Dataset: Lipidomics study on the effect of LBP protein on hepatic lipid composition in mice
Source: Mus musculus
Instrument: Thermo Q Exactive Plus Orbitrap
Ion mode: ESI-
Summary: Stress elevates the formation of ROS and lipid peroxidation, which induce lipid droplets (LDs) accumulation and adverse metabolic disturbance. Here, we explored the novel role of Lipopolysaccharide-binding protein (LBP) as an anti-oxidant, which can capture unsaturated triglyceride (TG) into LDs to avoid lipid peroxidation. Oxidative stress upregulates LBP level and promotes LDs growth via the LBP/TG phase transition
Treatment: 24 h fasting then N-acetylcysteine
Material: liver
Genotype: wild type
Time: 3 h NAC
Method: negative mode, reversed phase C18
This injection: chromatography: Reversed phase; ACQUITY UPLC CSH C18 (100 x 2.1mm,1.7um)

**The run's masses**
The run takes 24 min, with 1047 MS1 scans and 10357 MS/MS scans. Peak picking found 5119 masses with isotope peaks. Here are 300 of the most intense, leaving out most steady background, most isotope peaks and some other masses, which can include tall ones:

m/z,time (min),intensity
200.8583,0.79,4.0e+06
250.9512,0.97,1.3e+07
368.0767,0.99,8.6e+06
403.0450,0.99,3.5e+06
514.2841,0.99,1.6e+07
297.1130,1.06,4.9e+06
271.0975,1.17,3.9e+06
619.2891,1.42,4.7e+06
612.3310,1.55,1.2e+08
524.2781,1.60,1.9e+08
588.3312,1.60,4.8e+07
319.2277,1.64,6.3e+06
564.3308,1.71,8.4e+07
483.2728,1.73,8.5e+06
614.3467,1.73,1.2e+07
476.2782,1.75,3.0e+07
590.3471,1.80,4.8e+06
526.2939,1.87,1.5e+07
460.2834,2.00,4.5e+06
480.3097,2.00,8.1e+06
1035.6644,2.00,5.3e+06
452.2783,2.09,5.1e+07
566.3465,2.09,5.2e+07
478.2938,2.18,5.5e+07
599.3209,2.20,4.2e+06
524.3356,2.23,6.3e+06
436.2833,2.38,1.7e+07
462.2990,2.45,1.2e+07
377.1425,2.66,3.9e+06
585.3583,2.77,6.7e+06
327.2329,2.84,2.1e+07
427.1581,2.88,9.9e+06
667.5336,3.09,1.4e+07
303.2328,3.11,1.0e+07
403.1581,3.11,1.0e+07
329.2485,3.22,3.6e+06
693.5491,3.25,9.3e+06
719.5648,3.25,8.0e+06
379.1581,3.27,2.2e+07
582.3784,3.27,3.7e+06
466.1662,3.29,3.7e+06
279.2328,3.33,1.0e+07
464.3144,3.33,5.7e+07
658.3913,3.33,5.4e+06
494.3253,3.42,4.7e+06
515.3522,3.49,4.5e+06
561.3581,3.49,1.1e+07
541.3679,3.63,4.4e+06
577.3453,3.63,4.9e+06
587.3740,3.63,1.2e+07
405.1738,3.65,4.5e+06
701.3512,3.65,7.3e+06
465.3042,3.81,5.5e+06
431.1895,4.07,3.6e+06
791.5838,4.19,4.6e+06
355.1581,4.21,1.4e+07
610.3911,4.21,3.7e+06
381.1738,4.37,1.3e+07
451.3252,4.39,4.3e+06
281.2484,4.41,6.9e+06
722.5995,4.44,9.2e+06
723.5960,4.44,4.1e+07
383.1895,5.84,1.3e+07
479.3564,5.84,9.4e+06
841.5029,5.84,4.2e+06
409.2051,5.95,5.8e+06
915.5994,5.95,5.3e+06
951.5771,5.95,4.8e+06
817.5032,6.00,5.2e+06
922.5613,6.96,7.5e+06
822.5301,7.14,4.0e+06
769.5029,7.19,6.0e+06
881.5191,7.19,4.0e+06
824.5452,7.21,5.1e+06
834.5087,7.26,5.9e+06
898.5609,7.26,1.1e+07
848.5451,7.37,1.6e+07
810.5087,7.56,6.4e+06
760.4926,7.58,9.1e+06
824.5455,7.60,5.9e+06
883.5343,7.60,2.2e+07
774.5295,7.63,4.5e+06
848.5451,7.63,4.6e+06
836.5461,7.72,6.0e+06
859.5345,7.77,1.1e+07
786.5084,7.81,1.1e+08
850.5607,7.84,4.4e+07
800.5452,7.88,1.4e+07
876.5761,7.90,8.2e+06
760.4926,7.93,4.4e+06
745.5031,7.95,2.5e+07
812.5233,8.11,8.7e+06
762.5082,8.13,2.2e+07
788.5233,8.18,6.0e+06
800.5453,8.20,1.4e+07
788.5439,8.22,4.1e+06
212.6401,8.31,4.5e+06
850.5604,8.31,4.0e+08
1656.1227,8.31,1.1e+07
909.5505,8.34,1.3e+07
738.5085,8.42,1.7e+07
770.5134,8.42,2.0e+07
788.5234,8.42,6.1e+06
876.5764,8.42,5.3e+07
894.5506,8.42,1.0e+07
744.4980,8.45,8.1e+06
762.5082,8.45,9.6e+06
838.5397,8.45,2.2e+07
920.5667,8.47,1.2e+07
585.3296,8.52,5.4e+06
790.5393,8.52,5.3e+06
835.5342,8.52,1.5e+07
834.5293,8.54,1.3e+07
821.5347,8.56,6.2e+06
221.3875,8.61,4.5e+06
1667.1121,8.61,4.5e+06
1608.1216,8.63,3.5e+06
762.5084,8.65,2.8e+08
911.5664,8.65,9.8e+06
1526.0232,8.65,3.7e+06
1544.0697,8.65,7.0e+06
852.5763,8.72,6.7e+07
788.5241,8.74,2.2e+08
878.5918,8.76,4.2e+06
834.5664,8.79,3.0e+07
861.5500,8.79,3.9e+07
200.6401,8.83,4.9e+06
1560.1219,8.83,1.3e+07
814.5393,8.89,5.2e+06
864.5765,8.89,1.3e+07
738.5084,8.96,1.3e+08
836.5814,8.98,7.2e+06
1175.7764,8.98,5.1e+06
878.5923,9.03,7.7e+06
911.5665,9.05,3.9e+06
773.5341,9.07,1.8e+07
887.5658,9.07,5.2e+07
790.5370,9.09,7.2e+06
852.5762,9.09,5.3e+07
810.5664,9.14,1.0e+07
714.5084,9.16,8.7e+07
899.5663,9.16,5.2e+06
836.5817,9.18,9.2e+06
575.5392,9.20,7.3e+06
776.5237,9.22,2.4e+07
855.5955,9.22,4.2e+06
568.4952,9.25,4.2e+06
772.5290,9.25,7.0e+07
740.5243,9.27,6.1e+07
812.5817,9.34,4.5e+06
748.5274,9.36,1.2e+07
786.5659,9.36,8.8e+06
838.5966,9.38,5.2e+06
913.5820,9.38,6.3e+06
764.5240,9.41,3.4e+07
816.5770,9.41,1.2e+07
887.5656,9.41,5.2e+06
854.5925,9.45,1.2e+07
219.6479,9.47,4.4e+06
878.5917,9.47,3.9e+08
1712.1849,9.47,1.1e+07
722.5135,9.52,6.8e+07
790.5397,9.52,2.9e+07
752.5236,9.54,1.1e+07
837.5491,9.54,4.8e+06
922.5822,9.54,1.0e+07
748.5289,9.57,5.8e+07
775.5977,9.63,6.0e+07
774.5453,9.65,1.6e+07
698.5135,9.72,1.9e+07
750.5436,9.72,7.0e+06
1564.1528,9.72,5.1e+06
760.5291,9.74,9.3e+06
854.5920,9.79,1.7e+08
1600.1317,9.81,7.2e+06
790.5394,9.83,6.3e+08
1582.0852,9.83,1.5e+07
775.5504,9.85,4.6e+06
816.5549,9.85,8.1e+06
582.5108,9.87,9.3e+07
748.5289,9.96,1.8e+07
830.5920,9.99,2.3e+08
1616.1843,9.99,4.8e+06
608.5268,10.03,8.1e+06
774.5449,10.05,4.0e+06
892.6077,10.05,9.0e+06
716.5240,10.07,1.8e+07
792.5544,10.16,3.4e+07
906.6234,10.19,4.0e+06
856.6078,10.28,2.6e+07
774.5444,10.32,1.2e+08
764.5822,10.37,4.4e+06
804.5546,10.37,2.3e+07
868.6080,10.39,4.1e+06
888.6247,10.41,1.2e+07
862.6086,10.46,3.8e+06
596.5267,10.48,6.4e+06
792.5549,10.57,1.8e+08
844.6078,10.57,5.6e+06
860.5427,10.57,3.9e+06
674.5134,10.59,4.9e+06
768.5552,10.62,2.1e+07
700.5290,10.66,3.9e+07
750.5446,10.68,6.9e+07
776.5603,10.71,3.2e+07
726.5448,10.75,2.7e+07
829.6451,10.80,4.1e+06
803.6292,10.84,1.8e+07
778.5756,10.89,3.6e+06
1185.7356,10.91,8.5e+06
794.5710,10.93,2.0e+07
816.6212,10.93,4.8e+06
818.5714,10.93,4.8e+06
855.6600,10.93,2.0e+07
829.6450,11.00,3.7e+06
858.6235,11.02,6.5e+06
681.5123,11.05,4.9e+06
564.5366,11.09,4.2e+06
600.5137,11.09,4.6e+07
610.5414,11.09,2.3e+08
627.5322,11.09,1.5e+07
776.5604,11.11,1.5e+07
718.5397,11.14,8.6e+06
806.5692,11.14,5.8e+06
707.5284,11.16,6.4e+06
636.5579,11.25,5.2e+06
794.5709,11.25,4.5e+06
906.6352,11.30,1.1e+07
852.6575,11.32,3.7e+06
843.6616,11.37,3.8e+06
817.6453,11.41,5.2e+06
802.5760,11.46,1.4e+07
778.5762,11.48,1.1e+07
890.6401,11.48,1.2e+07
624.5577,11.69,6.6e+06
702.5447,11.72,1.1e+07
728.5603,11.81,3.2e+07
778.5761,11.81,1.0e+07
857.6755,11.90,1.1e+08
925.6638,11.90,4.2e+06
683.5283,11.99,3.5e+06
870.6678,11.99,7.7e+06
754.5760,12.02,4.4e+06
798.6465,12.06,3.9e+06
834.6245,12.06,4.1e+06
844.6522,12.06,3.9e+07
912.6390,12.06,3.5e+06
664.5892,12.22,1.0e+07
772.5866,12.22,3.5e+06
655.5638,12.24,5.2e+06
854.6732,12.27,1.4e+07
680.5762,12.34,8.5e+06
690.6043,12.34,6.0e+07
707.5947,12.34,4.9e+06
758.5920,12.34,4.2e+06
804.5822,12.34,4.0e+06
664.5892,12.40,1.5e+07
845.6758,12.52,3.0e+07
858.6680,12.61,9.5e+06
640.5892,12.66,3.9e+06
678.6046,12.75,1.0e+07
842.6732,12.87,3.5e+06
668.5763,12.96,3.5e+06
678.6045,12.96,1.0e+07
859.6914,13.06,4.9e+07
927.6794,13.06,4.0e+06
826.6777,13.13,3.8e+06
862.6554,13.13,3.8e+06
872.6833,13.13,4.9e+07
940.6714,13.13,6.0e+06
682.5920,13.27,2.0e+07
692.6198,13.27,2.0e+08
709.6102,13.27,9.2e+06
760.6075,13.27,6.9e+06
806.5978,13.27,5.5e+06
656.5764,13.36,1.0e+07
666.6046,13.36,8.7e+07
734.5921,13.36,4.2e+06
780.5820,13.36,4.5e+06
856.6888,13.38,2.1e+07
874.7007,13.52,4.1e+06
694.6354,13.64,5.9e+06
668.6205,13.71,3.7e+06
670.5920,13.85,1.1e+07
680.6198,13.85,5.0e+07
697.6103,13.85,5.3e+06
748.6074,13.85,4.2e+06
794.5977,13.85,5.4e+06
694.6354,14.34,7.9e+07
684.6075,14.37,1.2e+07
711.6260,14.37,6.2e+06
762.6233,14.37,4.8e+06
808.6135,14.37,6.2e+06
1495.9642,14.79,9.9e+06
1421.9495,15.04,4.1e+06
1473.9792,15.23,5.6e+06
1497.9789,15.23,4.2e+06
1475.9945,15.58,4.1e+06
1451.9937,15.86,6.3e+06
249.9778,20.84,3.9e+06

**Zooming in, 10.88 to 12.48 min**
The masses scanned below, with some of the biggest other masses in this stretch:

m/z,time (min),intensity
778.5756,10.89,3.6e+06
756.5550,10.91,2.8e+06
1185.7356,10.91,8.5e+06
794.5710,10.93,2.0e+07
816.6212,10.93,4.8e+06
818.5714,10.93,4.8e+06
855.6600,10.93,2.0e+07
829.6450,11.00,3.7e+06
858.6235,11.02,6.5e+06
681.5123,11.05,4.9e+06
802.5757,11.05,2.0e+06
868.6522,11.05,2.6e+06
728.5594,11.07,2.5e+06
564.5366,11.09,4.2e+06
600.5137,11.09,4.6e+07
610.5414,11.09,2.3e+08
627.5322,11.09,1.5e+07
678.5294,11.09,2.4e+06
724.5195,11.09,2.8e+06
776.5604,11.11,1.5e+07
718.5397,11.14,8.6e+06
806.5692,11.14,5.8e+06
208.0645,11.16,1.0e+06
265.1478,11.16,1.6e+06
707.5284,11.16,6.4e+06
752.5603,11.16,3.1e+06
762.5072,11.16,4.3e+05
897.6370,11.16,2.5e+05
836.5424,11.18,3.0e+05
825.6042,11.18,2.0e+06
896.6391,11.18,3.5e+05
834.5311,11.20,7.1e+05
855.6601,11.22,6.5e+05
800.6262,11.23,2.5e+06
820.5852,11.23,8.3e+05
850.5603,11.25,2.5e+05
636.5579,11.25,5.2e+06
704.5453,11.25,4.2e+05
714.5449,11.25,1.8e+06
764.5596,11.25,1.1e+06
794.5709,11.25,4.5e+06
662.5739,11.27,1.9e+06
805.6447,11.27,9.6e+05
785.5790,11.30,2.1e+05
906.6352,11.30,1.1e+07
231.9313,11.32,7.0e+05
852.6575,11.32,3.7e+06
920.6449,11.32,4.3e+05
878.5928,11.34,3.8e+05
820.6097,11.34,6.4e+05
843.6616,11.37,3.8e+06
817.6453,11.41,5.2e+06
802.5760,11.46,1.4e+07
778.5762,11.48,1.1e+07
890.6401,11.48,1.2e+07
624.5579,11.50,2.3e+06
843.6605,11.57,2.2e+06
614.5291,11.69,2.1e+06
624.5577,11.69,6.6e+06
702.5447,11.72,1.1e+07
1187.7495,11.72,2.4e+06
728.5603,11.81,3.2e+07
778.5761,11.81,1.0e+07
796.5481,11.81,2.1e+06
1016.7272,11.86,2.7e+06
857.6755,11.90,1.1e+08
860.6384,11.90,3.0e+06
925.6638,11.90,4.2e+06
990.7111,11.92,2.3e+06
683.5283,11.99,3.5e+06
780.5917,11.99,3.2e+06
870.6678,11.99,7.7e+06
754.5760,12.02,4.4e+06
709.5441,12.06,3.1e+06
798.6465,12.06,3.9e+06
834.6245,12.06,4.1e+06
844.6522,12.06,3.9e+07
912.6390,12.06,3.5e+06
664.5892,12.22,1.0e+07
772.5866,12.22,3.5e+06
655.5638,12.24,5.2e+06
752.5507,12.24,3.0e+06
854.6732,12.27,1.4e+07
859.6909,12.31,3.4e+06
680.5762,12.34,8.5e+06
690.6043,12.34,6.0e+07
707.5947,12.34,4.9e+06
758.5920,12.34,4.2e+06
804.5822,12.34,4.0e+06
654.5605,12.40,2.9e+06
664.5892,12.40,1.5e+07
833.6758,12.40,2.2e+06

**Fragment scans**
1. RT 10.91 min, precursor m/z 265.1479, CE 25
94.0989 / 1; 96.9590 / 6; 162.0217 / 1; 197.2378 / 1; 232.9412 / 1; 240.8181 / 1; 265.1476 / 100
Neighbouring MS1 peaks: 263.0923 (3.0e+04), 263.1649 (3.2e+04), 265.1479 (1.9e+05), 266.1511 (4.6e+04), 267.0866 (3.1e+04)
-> Ion formula C12H25O4S-; adduct and structure open. This scan alone may not settle the call.

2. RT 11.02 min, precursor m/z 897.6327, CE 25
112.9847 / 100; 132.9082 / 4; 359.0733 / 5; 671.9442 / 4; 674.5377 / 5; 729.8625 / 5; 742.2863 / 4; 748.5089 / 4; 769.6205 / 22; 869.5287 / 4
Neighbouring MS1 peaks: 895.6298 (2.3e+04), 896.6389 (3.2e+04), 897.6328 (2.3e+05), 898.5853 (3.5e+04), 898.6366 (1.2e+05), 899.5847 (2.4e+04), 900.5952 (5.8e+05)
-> Tentative composition C47H91N2NaO10P-. This ion alone may not settle the call.
Fragment ions: m/z 112.9847 C2H2NaO4-; m/z 748.5089 C37H76NNaO10P-

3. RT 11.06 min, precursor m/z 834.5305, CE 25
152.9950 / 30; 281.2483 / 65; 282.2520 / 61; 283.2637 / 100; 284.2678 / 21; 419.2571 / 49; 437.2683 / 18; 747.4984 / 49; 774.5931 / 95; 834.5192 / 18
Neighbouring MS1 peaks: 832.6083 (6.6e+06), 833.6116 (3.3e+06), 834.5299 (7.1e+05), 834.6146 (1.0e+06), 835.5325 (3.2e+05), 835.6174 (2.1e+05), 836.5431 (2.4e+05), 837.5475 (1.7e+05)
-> C46H77NO10P-; most likely C46H78NO10P as [M-H]-. No structure assigned. Class: Glycerophospholipids.
Fragment ions: m/z 152.9950 C3H6O5P-; m/z 281.2483 C18H33O2-; m/z 283.2637 C18H35O2-; m/z 419.2571 C21H40O6P-; m/z 437.2683 C28H37O4-; m/z 834.5192 C46H77NO10P- precursor

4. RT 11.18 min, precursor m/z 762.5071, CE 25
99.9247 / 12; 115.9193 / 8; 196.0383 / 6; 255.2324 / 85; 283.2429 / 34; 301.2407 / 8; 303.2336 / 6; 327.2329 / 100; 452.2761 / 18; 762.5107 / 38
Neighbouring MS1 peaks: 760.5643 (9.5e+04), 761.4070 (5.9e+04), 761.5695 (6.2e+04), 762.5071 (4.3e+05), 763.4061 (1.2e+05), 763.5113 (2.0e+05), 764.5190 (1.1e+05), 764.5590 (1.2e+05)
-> The fragments point to phosphatidylethanolamine: PE 16:0_22:6, C43H74NO8P, [M-H]-.
Fragment ions: m/z 196.0383 C5H11NO5P-; m/z 255.2324 C16H31O2-; m/z 283.2429 C21H31-; m/z 303.2336 C20H31O2-; m/z 327.2329 C22H31O2-; m/z 762.5107 C43H73NO8P- precursor

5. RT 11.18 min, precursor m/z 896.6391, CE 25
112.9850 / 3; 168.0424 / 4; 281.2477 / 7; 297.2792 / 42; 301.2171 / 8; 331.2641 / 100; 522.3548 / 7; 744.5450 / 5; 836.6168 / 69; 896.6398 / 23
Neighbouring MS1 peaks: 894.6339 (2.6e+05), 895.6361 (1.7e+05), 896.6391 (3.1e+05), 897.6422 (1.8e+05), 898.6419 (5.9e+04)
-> phosphatidylcholine; PC 19:0_22:4; C49H90NO8P; [M+HCOO]-.
Fragment ions: m/z 168.0424 C4H11NO4P-; m/z 281.2477 C18H33O2-; m/z 297.2792 C19H37O2-; m/z 301.2171 C20H29O2-; m/z 331.2641 C22H35O2-; m/z 522.3548 C26H53NO7P-; m/z 836.6168 C48H87NO8P-; m/z 896.6398 C50H91NO10P- precursor

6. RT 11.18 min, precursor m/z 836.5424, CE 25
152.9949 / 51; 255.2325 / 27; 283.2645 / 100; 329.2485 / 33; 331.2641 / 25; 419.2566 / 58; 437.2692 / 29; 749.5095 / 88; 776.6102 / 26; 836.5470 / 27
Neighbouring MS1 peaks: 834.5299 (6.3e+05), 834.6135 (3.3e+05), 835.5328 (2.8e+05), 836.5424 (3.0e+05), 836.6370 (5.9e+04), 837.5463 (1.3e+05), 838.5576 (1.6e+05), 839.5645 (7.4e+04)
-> Level 3: PS 18:0_22:5 | C46H80NO10P | [M-H]-.
Fragment ions: m/z 152.9949 C3H6O5P-; m/z 255.2325 C16H31O2-; m/z 283.2645 C18H35O2-; m/z 329.2485 C22H33O2-; m/z 331.2641 C22H35O2-; m/z 419.2566 C21H40O6P-; m/z 437.2692 C28H37O4-; m/z 836.5470 C46H79NO10P- precursor

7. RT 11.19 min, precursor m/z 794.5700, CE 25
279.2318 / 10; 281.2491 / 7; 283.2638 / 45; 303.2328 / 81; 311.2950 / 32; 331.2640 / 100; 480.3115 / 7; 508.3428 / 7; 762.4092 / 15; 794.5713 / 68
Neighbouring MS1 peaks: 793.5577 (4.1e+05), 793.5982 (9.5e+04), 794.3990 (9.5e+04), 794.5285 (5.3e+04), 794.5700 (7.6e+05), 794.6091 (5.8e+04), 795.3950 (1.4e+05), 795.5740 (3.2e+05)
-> Lipid: PE 40:4 (C45H82NO8P, [M-H]-).
Fragment ions: m/z 279.2318 C18H31O2-; m/z 281.2491 C18H33O2-; m/z 283.2638 C18H35O2-; m/z 303.2328 C20H31O2-; m/z 311.2950 C20H39O2-; m/z 331.2640 C22H35O2-; m/z 794.5713 C45H81NO8P- precursor

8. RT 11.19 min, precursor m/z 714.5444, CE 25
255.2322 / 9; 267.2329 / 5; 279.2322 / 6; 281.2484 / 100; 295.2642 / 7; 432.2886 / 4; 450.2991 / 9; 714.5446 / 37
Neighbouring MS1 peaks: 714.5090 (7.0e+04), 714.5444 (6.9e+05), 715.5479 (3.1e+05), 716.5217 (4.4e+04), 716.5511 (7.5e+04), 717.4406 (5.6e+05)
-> Ion formula C40H77NO7P-; adduct and structure open. Class: Glycerophospholipids.
Fragment ions: m/z 255.2322 C16H31O2-; m/z 267.2329 C17H31O2-; m/z 279.2322 C18H31O2-; m/z 281.2484 C18H33O2-; m/z 295.2642 C19H35O2-; m/z 432.2886 C22H43NO5P-; m/z 450.2991 C22H45NO6P-; m/z 714.5446 C40H77NO7P- precursor

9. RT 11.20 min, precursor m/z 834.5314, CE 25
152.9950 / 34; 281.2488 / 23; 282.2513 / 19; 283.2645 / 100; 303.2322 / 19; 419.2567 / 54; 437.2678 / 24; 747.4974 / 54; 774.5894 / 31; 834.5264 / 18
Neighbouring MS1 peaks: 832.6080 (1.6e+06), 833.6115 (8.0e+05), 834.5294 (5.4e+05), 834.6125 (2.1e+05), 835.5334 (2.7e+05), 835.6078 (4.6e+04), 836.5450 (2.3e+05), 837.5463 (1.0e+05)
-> phosphatidylserine; PS 40:6; C46H78NO10P; [M-H]-. Only the total of carbons and double bonds is known.
Fragment ions: m/z 152.9950 C3H6O5P-; m/z 281.2488 C18H33O2-; m/z 283.2645 C18H35O2-; m/z 303.2322 C20H31O2-; m/z 419.2567 C21H40O6P-; m/z 437.2678 C21H42O7P-; m/z 747.4974 C43H72O8P-; m/z 834.5264 C46H77NO10P- precursor

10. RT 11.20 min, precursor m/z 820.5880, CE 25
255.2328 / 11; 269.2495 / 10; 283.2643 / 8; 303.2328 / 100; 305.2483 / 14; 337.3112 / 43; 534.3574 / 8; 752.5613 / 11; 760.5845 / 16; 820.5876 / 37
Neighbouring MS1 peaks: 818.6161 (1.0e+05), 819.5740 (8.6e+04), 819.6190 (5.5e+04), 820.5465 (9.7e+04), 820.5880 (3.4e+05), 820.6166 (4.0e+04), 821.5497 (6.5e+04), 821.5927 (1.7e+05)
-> Lipid: PE 20:4_22:1 (C47H84NO8P, [M-H]-).
Fragment ions: m/z 255.2328 C16H31O2-; m/z 283.2643 C18H35O2-; m/z 303.2328 C20H31O2-; m/z 305.2483 C20H33O2-; m/z 337.3112 C22H41O2-; m/z 534.3574 C27H53NO7P-; m/z 752.5613 C43H79NO7P-; m/z 820.5876 C47H83NO8P- precursor

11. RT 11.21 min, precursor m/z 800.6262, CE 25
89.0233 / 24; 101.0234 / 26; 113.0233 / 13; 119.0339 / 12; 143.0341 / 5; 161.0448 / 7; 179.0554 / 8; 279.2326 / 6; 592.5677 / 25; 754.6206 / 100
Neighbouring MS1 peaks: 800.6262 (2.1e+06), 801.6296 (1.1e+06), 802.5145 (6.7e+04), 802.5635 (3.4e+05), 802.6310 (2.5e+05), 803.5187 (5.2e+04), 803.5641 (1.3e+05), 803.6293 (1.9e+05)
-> Ion formula C45H86NO10-; adduct and structure open.
Fragment ions: m/z 101.0234 C4H5O3-; m/z 119.0339 C4H7O4-; m/z 143.0341 C6H7O4-; m/z 161.0448 C6H9O5-; m/z 179.0554 C6H11O6-; m/z 279.2326 C18H31O2-; m/z 592.5677 C38H74NO3-; m/z 754.6206 C44H84NO8-

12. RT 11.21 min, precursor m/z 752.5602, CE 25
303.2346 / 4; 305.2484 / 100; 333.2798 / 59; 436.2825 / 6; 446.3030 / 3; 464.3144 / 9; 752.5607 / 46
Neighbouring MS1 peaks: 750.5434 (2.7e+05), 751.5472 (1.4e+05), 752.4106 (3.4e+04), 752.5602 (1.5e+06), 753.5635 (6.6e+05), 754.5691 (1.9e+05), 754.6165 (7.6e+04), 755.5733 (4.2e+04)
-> C43H79NO7P-; most likely C43H80NO7P as [M-H]-. No structure assigned. Class: Glycerophospholipids.
Fragment ions: m/z 305.2484 C20H33O2-; m/z 333.2798 C22H37O2-; m/z 436.2825 C21H43NO6P-; m/z 464.3144 C23H47NO6P-; m/z 752.5607 C43H79NO7P- precursor

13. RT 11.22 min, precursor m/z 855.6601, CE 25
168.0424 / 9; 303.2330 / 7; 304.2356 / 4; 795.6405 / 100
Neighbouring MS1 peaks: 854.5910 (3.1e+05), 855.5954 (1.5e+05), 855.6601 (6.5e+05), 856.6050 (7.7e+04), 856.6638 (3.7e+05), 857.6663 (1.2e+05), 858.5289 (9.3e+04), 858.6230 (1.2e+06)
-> sphingomyelin; SM 42:3;O2; C47H91N2O6P; [M+HCOO]-.
Fragment ions: m/z 168.0424 C4H11NO4P-; m/z 303.2330 C20H31O2-

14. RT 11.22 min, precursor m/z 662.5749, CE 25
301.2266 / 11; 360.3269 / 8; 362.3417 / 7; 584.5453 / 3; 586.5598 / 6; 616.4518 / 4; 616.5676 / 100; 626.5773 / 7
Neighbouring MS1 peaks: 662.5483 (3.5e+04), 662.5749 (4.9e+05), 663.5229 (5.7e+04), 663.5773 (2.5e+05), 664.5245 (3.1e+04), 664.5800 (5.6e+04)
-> Ion formula C41H76NO5-; adduct and structure open. Class: Sphingolipids.
Fragment ions: m/z 360.3269 C24H42NO-; m/z 362.3417 C24H44NO-; m/z 616.5676 C40H74NO3-

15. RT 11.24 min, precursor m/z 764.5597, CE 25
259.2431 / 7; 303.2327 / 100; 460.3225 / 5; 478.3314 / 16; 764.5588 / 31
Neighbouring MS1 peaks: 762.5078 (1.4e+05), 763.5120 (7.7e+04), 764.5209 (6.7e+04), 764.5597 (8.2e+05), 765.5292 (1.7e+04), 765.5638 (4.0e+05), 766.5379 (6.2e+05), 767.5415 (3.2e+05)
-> C44H79NO7P-; most likely C44H80NO7P as [M-H]-. No structure assigned. Class: Glycerophospholipids.
Fragment ions: m/z 259.2431 C19H31-; m/z 303.2327 C20H31O2-; m/z 764.5588 C44H79NO7P- precursor

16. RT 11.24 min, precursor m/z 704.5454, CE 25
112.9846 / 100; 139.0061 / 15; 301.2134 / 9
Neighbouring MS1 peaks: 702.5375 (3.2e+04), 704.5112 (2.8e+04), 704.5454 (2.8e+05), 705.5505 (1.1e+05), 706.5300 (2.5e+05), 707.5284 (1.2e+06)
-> Tentative composition C40H75NNaO7-. This ion alone may not settle the call.
Fragment ions: m/z 112.9846 C2H2NaO4-

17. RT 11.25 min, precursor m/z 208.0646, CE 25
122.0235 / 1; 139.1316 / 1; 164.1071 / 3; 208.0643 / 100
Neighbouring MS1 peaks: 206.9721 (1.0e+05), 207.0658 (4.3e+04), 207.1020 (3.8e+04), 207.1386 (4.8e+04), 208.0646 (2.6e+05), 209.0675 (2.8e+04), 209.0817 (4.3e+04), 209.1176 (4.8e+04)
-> Tentative composition C7H14NO4S-. This scan alone may not settle the call.

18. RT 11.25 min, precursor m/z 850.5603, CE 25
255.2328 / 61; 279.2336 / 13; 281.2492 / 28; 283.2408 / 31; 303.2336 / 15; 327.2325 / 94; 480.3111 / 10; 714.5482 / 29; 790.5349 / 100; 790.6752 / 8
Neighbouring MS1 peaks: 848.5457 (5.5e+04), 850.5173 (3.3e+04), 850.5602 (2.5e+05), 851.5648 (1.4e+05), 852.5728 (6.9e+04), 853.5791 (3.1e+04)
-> phosphatidylcholine; PC 16:0_22:6; C46H80NO8P; [M+HCOO]-.
Fragment ions: m/z 255.2328 C16H31O2-; m/z 279.2336 C18H31O2-; m/z 281.2492 C18H33O2-; m/z 303.2336 C20H31O2-; m/z 327.2325 C22H31O2-; m/z 480.3111 C30H42NO4-

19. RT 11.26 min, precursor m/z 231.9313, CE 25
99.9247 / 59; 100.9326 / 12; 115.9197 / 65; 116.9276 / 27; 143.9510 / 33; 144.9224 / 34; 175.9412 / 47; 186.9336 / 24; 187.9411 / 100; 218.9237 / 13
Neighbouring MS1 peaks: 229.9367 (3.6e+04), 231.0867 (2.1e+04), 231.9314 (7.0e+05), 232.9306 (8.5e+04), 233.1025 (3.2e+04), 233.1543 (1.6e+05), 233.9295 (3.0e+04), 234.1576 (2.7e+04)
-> Likely inorganic or metal-containing ion.

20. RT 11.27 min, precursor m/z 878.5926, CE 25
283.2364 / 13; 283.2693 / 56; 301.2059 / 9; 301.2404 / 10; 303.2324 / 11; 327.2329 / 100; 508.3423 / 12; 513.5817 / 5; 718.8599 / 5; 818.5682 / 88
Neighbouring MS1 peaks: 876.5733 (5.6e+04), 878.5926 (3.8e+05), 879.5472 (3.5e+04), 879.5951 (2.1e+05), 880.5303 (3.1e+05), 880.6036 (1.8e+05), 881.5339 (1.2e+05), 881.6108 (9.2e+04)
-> C49H85NO10P-; most likely C48H84NO8P as [M+HCOO]-. No structure assigned.
Fragment ions: m/z 301.2404 C20H31NO-•; m/z 303.2324 C20H31O2-; m/z 327.2329 C22H31O2-; m/z 508.3423 C32H46NO4-; m/z 818.5682 C47H81NO8P-

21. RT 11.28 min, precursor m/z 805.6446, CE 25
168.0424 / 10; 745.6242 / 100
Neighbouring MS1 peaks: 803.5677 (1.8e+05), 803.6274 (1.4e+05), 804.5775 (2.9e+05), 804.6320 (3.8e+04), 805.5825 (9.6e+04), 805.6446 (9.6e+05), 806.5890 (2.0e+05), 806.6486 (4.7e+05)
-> Lipid: SM 38:0;O2 (C43H89N2O6P, [M+HCOO]-).
Fragment ions: m/z 168.0424 C4H11NO4P-; m/z 745.6242 C42H86N2O6P-

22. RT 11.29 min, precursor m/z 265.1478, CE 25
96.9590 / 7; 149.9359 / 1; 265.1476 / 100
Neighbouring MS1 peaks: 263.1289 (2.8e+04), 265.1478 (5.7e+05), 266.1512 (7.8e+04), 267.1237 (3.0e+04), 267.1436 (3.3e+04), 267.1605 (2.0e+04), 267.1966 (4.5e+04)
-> Likely inorganic or metal-containing ion. This scan alone may not settle the call.

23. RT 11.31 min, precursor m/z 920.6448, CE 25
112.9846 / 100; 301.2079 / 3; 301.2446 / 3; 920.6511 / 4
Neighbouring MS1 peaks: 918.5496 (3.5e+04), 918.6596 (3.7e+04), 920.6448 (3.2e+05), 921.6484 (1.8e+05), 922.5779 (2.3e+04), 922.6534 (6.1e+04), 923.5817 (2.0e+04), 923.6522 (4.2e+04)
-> Tentative composition C50H91NNaO12-. This ion alone may not settle the call.
Fragment ions: m/z 112.9846 C2H2NaO4-; m/z 920.6511 C50H91NNaO12- precursor

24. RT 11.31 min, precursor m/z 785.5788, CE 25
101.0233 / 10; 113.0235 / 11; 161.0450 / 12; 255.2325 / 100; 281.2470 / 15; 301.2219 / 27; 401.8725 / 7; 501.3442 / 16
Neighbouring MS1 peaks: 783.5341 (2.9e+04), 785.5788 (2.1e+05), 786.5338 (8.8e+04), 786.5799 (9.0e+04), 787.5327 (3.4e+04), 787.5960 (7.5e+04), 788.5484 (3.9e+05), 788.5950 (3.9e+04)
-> Tentative composition C44H81O11-.
Fragment ions: m/z 113.0235 C5H5O3-; m/z 161.0450 C6H9O5-; m/z 255.2325 C16H31O2-; m/z 501.3442 C27H49O8-

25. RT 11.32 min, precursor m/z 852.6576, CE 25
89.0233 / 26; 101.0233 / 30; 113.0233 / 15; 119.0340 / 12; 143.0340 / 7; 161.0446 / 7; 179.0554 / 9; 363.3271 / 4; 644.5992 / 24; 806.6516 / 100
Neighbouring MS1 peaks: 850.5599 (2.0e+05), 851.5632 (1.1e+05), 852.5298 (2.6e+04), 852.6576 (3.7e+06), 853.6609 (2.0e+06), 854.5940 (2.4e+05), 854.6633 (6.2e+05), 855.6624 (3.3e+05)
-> Ion formula C49H90NO10-; adduct and structure open. Class: Sphingolipids.
Fragment ions: m/z 113.0233 C5H5O3-; m/z 119.0340 C4H7O4-; m/z 143.0340 C6H7O4-; m/z 161.0446 C6H9O5-; m/z 179.0554 C6H11O6-; m/z 363.3271 C24H43O2-; m/z 644.5992 C42H78NO3-; m/z 806.6516 C48H88NO8-

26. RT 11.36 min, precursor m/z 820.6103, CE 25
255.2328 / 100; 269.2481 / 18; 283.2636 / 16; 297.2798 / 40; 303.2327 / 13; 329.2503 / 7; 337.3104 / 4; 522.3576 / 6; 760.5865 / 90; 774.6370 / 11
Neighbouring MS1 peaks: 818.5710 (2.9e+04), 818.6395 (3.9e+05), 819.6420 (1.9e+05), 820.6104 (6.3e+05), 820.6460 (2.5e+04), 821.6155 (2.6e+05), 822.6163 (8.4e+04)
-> Fragments are those of a phosphatidylcholine. Mass fits PC 35:0, C43H86NO8P, as [M+HCOO]-.
Fragment ions: m/z 255.2328 C16H31O2-; m/z 269.2481 C17H33O2-; m/z 283.2636 C18H35O2-; m/z 297.2798 C19H37O2-; m/z 303.2327 C20H31O2-; m/z 337.3104 C22H41O2-; m/z 760.5865 C42H83NO8P-

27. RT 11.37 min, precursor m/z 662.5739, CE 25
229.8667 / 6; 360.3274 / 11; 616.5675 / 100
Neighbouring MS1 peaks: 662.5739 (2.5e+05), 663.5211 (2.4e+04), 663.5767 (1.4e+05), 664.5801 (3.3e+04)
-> Tentative composition C41H76NO5-. Class: Sphingolipids.
Fragment ions: m/z 360.3274 C24H42NO-; m/z 616.5675 C40H74NO3-

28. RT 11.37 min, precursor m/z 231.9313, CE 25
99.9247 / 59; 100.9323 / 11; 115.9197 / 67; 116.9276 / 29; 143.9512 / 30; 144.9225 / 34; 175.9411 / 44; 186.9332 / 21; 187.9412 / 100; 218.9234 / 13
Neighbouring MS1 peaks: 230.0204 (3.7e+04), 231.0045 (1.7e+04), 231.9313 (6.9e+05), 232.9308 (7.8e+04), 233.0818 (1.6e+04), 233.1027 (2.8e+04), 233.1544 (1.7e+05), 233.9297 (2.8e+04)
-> Likely inorganic or metal-containing ion.

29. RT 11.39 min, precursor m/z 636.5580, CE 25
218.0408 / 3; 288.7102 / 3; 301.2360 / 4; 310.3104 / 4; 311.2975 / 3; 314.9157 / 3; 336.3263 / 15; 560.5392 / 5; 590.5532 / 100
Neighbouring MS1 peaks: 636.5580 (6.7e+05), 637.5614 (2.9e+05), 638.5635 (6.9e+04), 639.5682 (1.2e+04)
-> Ion formula C39H74NO5-; adduct and structure open.

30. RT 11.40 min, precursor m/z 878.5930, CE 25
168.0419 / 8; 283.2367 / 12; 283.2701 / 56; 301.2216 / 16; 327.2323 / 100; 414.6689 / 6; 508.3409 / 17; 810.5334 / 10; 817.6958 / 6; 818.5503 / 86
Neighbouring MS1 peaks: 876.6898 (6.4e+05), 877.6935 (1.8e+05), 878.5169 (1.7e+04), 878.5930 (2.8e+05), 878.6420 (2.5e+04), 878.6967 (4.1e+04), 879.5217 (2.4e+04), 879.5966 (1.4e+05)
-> C49H85NO10P-; most likely C48H84NO8P as [M+HCOO]-. No structure assigned.

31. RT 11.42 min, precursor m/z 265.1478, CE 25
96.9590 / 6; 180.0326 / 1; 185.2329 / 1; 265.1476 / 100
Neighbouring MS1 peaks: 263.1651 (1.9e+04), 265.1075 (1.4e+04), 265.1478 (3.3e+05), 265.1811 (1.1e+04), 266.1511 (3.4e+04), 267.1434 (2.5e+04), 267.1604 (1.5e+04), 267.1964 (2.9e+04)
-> Tentative composition C12H25O4S-.
Fragment ions: m/z 96.9590 HO4S-; m/z 265.1476 C12H25O4S- precursor

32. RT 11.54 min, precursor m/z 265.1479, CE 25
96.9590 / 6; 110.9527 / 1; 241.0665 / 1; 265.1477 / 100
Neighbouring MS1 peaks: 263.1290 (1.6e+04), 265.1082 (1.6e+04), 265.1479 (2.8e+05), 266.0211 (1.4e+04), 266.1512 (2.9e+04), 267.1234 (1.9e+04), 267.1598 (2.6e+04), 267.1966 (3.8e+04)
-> Tentative composition C12H25O4S-.

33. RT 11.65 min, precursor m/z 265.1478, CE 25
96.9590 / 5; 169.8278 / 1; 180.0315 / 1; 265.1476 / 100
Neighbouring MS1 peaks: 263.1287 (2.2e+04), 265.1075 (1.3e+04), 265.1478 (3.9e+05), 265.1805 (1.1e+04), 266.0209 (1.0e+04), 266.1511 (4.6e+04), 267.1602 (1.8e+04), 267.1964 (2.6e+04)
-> Tentative composition C12H25O4S-.

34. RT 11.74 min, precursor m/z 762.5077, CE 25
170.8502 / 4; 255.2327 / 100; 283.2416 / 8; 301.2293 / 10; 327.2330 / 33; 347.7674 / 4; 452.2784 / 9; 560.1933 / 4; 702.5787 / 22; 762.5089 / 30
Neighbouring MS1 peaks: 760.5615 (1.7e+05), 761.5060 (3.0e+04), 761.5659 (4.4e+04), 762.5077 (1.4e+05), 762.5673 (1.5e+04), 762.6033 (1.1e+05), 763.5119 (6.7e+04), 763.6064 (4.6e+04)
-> C43H73NO8P-; most likely C43H74NO8P as [M-H]-. No structure assigned.
Fragment ions: m/z 255.2327 C16H31O2-; m/z 327.2330 C22H31O2-; m/z 452.2784 C21H43NO7P-; m/z 762.5089 C43H73NO8P- precursor

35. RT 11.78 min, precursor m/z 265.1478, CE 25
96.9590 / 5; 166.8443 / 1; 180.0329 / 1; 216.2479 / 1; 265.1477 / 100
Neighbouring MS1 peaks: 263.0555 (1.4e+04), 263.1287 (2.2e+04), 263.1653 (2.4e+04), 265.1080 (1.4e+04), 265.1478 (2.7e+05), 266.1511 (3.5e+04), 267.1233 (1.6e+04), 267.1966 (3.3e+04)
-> Tentative composition C12H25O4S-.
Fragment ions: m/z 96.9590 HO4S-; m/z 265.1477 C12H25O4S- precursor

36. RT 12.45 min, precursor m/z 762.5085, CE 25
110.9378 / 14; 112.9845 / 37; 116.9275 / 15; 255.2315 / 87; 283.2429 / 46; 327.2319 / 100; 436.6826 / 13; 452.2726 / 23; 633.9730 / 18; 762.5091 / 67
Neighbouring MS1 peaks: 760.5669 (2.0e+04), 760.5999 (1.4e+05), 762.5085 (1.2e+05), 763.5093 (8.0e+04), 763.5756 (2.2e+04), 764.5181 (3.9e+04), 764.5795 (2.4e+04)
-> Ion formula C43H73NO8P-; adduct and structure open. This scan alone may not settle the call.

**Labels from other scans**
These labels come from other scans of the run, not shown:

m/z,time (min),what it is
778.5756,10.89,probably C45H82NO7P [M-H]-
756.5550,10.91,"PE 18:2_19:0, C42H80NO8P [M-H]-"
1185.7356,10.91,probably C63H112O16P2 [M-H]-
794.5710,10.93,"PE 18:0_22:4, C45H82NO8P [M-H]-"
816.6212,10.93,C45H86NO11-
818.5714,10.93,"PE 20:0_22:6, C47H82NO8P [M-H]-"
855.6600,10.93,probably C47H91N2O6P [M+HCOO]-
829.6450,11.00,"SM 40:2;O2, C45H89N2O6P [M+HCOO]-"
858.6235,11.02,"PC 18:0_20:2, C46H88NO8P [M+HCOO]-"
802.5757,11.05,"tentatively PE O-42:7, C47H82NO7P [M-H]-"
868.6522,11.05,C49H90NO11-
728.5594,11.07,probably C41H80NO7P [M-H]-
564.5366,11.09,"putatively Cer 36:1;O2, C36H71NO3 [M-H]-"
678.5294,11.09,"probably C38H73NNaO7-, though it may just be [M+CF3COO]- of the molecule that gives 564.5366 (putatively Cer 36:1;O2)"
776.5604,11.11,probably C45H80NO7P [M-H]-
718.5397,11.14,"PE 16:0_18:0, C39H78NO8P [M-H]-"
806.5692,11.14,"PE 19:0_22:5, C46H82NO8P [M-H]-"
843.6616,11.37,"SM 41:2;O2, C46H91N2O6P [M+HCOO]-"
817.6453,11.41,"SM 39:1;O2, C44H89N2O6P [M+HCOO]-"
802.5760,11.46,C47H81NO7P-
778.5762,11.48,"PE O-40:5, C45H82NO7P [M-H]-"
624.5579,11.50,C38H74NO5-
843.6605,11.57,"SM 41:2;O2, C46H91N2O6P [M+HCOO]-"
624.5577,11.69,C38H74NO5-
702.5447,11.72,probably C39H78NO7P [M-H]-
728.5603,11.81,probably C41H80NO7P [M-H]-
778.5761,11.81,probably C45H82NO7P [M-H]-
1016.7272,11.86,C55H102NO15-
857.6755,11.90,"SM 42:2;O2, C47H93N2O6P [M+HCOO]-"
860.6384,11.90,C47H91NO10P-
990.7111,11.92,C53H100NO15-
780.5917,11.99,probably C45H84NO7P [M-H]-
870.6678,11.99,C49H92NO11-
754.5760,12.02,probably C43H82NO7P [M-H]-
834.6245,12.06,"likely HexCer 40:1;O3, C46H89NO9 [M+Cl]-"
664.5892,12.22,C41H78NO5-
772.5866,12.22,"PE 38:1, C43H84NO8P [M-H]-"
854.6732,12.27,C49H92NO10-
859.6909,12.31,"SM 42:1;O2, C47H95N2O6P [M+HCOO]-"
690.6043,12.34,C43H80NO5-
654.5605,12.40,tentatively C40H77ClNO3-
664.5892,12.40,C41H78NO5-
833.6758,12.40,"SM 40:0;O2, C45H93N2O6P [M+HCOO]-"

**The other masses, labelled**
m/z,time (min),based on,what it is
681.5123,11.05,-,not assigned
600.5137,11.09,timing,probably [M+Cl]- of the molecule that gives 564.5366 (putatively Cer 36:1;O2)
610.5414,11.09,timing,probably [M+HCOO]- of the molecule that gives 564.5366 (putatively Cer 36:1;O2)
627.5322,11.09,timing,probably [M+NO3]- of the molecule that gives 564.5366 (putatively Cer 36:1;O2)
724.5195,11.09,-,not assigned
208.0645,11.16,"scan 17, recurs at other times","tentatively C7H14NO4S- (perhaps background, or a peak's tail)"
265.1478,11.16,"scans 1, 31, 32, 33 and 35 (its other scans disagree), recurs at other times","probably C12H25O4S- (perhaps background, or a peak's tail)"
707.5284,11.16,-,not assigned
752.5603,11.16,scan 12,probably C43H80NO7P [M-H]-
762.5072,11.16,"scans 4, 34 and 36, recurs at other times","PE 16:0_22:6, C43H74NO8P [M-H]- (perhaps background, or a peak's tail)"
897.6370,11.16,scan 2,tentatively C47H91N2NaO10P-
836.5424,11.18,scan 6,"PS 18:0_22:5, C46H80NO10P [M-H]-"
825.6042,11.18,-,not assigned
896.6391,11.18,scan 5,"PC 19:0_22:4, C49H90NO8P [M+HCOO]-"
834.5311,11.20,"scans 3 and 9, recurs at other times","PS 40:6, C46H78NO10P [M-H]- (perhaps background, or a peak's tail)"
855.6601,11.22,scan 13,"SM 42:3;O2, C47H91N2O6P [M+HCOO]-"
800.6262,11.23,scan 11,C45H86NO10-
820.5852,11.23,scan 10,"PE 20:4_22:1, C47H84NO8P [M-H]-"
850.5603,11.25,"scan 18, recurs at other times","PC 16:0_22:6, C46H80NO8P [M+HCOO]- (perhaps background, or a peak's tail)"
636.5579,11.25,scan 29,probably C39H74NO5-
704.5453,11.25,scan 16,tentatively C40H75NNaO7-
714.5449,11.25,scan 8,C40H77NO7P-
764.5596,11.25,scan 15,probably C44H80NO7P [M-H]-
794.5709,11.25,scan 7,"PE 40:4, C45H82NO8P [M-H]-"
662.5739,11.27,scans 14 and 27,C41H76NO5-
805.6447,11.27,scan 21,"SM 38:0;O2, C43H89N2O6P [M+HCOO]-"
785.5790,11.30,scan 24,tentatively C44H81O11-
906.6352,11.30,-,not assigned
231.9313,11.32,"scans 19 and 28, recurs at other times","probably an inorganic or metal-containing ion (perhaps background, or a peak's tail)"
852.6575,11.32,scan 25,C49H90NO10-
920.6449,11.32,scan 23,tentatively C50H91NNaO12-
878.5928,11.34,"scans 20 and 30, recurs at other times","probably C48H84NO8P [M+HCOO]- (perhaps background, or a peak's tail)"
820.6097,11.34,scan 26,"PC 35:0, C43H86NO8P [M+HCOO]-"
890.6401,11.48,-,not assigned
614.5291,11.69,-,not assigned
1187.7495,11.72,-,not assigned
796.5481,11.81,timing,probably [M-H+HCOONa]- of the molecule that gives 728.5603 (C41H80NO7P)
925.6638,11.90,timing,probably [M+HCOO+HCOONa]- of the molecule that gives 857.6755 (SM 42:2;O2)
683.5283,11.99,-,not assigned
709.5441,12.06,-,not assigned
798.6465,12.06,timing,probably [M-H]- of the molecule that gives 834.6245 (likely HexCer 40:1;O3)
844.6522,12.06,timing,probably [M+HCOO]- of the molecule that gives 834.6245 (likely HexCer 40:1;O3)
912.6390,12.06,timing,probably [M+CF3COO]- of the molecule that gives 834.6245 (likely HexCer 40:1;O3)
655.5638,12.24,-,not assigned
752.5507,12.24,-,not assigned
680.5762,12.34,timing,probably [M+Cl]- of the molecule that gives 690.6043 (C42H79NO3)
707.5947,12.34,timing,probably [M+NO3]- of the molecule that gives 690.6043 (C42H79NO3)
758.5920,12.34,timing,probably [M+HCOO+HCOONa]- of the molecule that gives 690.6043 (C42H79NO3)
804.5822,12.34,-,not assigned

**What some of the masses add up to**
- At 11.09 min, 4 masses probably come from one molecule, putatively Cer 36:1;O2 (C36H71NO3): 564.5366 [M-H]-, 610.5414 [M+HCOO]-, 600.5137 [M+Cl]- and 627.5322 [M+NO3]-.
- At 11.81 min, 2 masses probably come from one molecule, C41H80NO7P: 728.5603 [M-H]- and 796.5481 [M-H+HCOONa]-.
- At 11.90 min, 2 masses probably come from one molecule, SM 42:2;O2 (C47H93N2O6P): 857.6755 [M+HCOO]- and 925.6638 [M+HCOO+HCOONa]-.
- At 12.06 min, 4 masses probably come from one molecule, likely HexCer 40:1;O3 (C46H89NO9): 834.6245 [M+Cl]-, 798.6465 [M-H]-, 844.6522 [M+HCOO]- and 912.6390 [M+CF3COO]-.
- At 12.34 min, 4 masses probably come from one molecule, C42H79NO3: 690.6043 [M+HCOO]-, 680.5762 [M+Cl]-, 707.5947 [M+NO3]- and 758.5920 [M+HCOO+HCOONa]-.